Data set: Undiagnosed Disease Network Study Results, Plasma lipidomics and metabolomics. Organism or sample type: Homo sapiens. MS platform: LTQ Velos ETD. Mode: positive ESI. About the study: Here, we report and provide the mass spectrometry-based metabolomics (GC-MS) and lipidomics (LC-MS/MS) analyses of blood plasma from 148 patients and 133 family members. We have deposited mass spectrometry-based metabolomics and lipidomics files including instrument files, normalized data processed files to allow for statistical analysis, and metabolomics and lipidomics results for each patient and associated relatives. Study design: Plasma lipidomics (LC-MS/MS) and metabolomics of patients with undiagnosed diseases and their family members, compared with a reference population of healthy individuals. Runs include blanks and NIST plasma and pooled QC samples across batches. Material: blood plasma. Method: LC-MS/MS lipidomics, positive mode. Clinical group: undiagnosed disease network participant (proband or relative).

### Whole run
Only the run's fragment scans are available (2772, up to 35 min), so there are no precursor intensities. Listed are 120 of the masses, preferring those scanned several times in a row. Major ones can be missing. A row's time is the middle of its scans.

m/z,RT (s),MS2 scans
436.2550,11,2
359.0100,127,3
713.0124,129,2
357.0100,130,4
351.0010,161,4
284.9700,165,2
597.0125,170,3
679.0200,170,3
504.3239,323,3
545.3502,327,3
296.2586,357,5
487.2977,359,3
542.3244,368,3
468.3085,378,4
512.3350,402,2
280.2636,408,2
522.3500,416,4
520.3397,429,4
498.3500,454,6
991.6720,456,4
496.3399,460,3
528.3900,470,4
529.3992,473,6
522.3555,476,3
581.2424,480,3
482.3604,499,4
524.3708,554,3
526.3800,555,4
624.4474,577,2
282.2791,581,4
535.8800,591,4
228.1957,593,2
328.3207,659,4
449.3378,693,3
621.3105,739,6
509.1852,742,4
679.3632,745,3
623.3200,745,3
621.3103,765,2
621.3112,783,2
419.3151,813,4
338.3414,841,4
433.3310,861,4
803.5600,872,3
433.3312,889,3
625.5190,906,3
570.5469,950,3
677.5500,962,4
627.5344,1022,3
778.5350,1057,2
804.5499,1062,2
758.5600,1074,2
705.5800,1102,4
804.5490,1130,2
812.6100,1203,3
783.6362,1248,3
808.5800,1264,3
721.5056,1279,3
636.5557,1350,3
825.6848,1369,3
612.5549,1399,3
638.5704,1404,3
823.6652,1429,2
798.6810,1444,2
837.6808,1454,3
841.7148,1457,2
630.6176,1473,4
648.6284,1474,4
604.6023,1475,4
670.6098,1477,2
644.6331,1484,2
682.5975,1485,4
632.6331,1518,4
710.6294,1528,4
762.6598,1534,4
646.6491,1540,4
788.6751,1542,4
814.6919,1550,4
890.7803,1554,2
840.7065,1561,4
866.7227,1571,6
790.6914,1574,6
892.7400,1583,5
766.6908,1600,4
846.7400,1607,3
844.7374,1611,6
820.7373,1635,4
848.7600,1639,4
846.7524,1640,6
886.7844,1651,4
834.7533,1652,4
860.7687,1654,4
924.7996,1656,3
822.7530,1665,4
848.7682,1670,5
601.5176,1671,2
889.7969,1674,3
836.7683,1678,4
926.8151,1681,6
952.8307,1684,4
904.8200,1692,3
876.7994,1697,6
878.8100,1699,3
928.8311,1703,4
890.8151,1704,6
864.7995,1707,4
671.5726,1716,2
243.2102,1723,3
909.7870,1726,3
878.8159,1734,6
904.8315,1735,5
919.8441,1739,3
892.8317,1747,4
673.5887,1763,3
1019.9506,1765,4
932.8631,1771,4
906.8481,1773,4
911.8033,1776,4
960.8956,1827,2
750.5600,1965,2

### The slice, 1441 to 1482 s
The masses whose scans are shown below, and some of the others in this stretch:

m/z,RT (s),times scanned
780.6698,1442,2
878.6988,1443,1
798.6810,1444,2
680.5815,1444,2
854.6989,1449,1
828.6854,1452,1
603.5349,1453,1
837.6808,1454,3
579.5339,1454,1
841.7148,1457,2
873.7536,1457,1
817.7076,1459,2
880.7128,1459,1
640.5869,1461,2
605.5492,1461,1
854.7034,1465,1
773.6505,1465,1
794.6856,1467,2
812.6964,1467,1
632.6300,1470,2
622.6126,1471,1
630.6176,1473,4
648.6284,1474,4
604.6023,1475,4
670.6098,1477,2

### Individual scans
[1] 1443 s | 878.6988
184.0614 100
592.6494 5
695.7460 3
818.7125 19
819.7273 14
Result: Likely the lipid PC O-44:5 (C52H96NO7P, [M+H]+). This scan alone may not settle the call. Estimated probability 0.73.
Peak assignments: 184.0614 C8H10NO4+

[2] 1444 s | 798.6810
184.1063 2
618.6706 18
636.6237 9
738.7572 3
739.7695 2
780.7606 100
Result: Composition C47H92NO8+; not identified further. This scan alone may not settle the call. Much of the strong signal is not assigned to this ion.

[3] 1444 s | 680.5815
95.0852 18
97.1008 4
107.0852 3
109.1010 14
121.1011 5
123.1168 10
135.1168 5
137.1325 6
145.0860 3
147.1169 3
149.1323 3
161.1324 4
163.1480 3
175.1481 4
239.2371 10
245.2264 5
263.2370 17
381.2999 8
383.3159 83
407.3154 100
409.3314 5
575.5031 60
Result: Ion C41H78NO6+, likely [M+NH4]+ of C41H74O6; structure open. Estimated probability 0.96.
Peak assignments: 95.0852 C7H11+; 97.1008 C7H13+; 109.1010 C8H13+; 121.1011 C9H13+; 123.1168 C9H15+; 135.1168 C10H15+; 137.1325 C10H17+; 239.2371 C16H31O+; 245.2264 C18H29+; 263.2370 C18H31O+; 381.2999 C23H41O4+; 383.3159 C23H43O4+; 407.3154 C25H43O4+; 409.3314 C25H45O4+; 575.5031 C37H67O4+

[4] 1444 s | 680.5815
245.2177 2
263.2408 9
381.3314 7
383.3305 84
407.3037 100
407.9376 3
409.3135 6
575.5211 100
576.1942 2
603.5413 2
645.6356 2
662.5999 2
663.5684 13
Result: Composition C41H78NO6+; not identified further. This scan alone may not settle the call.

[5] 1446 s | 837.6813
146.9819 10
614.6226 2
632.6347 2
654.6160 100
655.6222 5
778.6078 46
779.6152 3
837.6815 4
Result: Likely the lipid SM 42:1;O2 (C47H95N2O6P, [M+Na]+). Estimated probability 0.83.
Peak assignments: 146.9819 C2H5NaO4P+; 778.6078 C44H86NNaO6P+ (loss of C3H9N); 837.6815 C47H95N2NaO6P+ precursor

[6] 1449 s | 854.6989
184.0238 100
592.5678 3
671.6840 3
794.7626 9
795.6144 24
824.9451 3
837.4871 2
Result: Tentative composition C50H97NO7P+. This scan alone may not settle the call.

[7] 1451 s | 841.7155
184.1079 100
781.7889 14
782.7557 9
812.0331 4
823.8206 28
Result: Tentative composition C49H98N2O6P+. This scan alone may not settle the call.

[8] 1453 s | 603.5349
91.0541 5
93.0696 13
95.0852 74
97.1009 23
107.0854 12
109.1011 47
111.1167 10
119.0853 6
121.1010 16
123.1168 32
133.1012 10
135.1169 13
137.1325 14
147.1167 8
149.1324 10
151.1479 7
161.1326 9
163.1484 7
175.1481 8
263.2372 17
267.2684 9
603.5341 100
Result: Ion C39H71O4+, likely [M+H-H2O]+ of C39H72O5; structure open. Estimated probability 0.92.
Peak assignments: 91.0541 C7H7+; 93.0696 C7H9+; 95.0852 C7H11+; 97.1009 C7H13+; 107.0854 C8H11+; 109.1011 C8H13+; 111.1167 C8H15+; 119.0853 C9H11+; 121.1010 C9H13+; 123.1168 C9H15+; 133.1012 C10H13+; 135.1169 C10H15+; 137.1325 C10H17+; 147.1167 C11H15+; 149.1324 C11H17+; 151.1479 C11H19+; 161.1326 C12H17+; 163.1484 C12H19+; 175.1481 C13H19+; 263.2372 C18H31O+; 267.2684 C18H35O+; 603.5341 C39H71O4+ precursor

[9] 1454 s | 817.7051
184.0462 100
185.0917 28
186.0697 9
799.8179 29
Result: Tentative composition C47H96N2O6P+. What was isolated is the M+2 isotope of that ion.

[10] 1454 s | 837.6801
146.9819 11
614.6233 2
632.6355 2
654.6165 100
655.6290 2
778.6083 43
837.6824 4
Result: Likely the lipid SM 42:1;O2 (C47H95N2O6P, [M+Na]+). Estimated probability 0.83.
Peak assignments: 146.9819 C2H5NaO4P+; 778.6083 C44H86NNaO6P+ (loss of C3H9N); 837.6824 C47H95N2NaO6P+ precursor

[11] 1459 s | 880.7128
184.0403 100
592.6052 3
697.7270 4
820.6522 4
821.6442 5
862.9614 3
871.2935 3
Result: Tentative composition C52H99NO7P+. This scan alone may not settle the call. Estimated probability 0.73.
Peak assignments: 184.0403 C11H6NO2+; 821.6442 C49H90O7P+ (loss of C3H9N)

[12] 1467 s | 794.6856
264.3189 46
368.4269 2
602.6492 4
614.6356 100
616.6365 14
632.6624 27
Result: Ion C48H92NO7+, likely [M+H-H2O]+ of C48H93NO8; structure open. This scan alone may not settle the call. Estimated probability 0.92.
Peak assignments: 616.6365 C42H82NO+

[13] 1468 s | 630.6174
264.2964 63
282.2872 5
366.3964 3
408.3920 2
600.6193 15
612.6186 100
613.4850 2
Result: Tentative composition C42H80NO2+. This scan alone may not settle the call. Much of the strong signal is not assigned to this ion.

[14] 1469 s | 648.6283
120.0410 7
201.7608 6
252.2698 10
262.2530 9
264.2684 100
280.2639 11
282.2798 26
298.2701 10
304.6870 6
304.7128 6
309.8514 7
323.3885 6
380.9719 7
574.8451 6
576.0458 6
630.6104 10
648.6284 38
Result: [M+H]+ of Cer 18:1;O2/24:1, C42H81NO3 (rule-based lipid annotation).
Peak assignments: 262.2530 C18H32N+; 264.2684 C18H34N+; 280.2639 C18H34NO+; 282.2798 C18H36NO+; 648.6284 C42H82NO3+ precursor

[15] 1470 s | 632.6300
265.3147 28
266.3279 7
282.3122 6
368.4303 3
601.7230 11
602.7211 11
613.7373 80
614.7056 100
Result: Likely inorganic or metal-containing ion. Estimated probability 0.80.

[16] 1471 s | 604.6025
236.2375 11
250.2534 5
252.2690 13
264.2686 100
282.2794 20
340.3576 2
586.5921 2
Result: Level 3: Cer 18:1;O2/22:0 | C40H79NO3 | [M+H-H2O]+.
Peak assignments: 236.2375 C16H30N+; 250.2534 C17H32N+; 252.2690 C17H34N+; 264.2686 C18H34N+; 282.2794 C18H36NO+

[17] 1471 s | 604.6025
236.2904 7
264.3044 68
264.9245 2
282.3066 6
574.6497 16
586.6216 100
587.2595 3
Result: Tentative composition C40H78NO2+. This scan alone may not settle the call. Much of the strong signal is not assigned to this ion.

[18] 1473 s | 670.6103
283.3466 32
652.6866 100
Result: Elutes with scan 14, and the two masses fit one molecule, C42H81NO3, as [M+H]+ there and [M+Na]+ here. The ion is then C42H81NNaO3+.

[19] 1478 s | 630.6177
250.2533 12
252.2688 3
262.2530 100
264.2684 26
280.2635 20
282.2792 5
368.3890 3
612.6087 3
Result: Appears at about the same time as scan 14, and together they fit one molecule, C42H81NO3, as [M+H]+ there and [M+H-H2O]+ here. So this ion is probably C42H80NO2+.
Peak assignments: 250.2533 C17H32N+; 262.2530 C18H32N+; 264.2684 C18H34N+; 280.2635 C18H34NO+; 282.2792 C18H36NO+

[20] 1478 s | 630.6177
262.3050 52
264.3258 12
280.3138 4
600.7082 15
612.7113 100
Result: Appears at about the same time as scan 14, and the two masses fit one molecule, C42H81NO3, as [M+H]+ there and [M+H-H2O]+ here. The ion is then C42H80NO2+.

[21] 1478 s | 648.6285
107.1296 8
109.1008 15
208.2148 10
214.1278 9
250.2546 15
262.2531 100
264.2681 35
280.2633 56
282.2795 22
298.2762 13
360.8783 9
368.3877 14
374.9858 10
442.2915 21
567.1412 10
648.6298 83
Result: ceramide; Cer 42:2;O2; C42H81NO3; [M+H]+. Only the total of carbons and double bonds is known.
Peak assignments: 109.1008 C8H13+; 262.2531 C18H32N+; 264.2681 C18H34N+; 280.2633 C18H34NO+; 282.2795 C18H36NO+; 368.3877 C24H50NO+; 648.6298 C42H82NO3+ precursor

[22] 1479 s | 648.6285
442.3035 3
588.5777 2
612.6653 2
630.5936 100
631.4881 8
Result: Tentative composition C42H82NO3+. This scan alone may not settle the call. Estimated probability 0.71.
Peak assignments: 630.5936 C42H78O3+•

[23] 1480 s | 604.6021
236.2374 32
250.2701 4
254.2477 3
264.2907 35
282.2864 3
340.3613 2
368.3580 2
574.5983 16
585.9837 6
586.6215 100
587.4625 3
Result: Composition C40H78NO2+; not identified further. This scan alone may not settle the call. Much of the strong signal is not assigned to this ion.

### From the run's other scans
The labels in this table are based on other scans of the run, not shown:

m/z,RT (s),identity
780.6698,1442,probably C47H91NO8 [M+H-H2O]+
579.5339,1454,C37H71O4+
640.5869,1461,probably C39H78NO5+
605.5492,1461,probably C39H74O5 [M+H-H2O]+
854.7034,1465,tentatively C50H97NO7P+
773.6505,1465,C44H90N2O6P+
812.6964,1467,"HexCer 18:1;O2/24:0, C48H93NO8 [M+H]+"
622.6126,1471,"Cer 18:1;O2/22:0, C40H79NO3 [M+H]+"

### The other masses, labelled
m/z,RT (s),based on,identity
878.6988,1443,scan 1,"likely PC O-44:5, C52H96NO7P [M+H]+"
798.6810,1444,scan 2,probably C47H92NO8+ (the spectrum may be mixed)
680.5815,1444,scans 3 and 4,probably C41H74O6 [M+NH4]+
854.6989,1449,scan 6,tentatively C50H97NO7P+
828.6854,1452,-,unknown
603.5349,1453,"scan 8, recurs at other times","probably C39H72O5 [M+H-H2O]+ (perhaps background, or a peak's tail)"
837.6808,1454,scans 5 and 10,"likely SM 42:1;O2, C47H95N2O6P [M+Na]+"
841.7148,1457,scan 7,tentatively C49H98N2O6P+
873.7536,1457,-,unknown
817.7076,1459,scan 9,perhaps an isotope peak of C47H96N2O6P+
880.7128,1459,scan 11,tentatively C52H99NO7P+
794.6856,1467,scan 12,probably C48H93NO8 [M+H-H2O]+
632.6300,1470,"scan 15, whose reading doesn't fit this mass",unknown
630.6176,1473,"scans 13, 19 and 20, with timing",probably [M+H-H2O]+ of the molecule that gives 648.6284 (Cer 18:1;O2/24:1)
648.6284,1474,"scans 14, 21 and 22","Cer 18:1;O2/24:1, C42H81NO3 [M+H]+"
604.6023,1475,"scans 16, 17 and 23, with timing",probably [M+H-H2O]+ of the molecule that gives 622.6126 (Cer 18:1;O2/22:0)
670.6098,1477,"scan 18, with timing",probably [M+Na]+ of the molecule that gives 648.6284 (Cer 18:1;O2/24:1)

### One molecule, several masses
- At 1471 s, 2 masses probably come from one molecule, Cer 18:1;O2/22:0 (C40H79NO3): 622.6126 [M+H]+ and 604.6023 [M+H-H2O]+.
- At 1474 s, 3 masses probably come from one molecule, Cer 18:1;O2/24:1 (C42H81NO3): 648.6284 [M+H]+, 670.6098 [M+Na]+ and 630.6176 [M+H-H2O]+.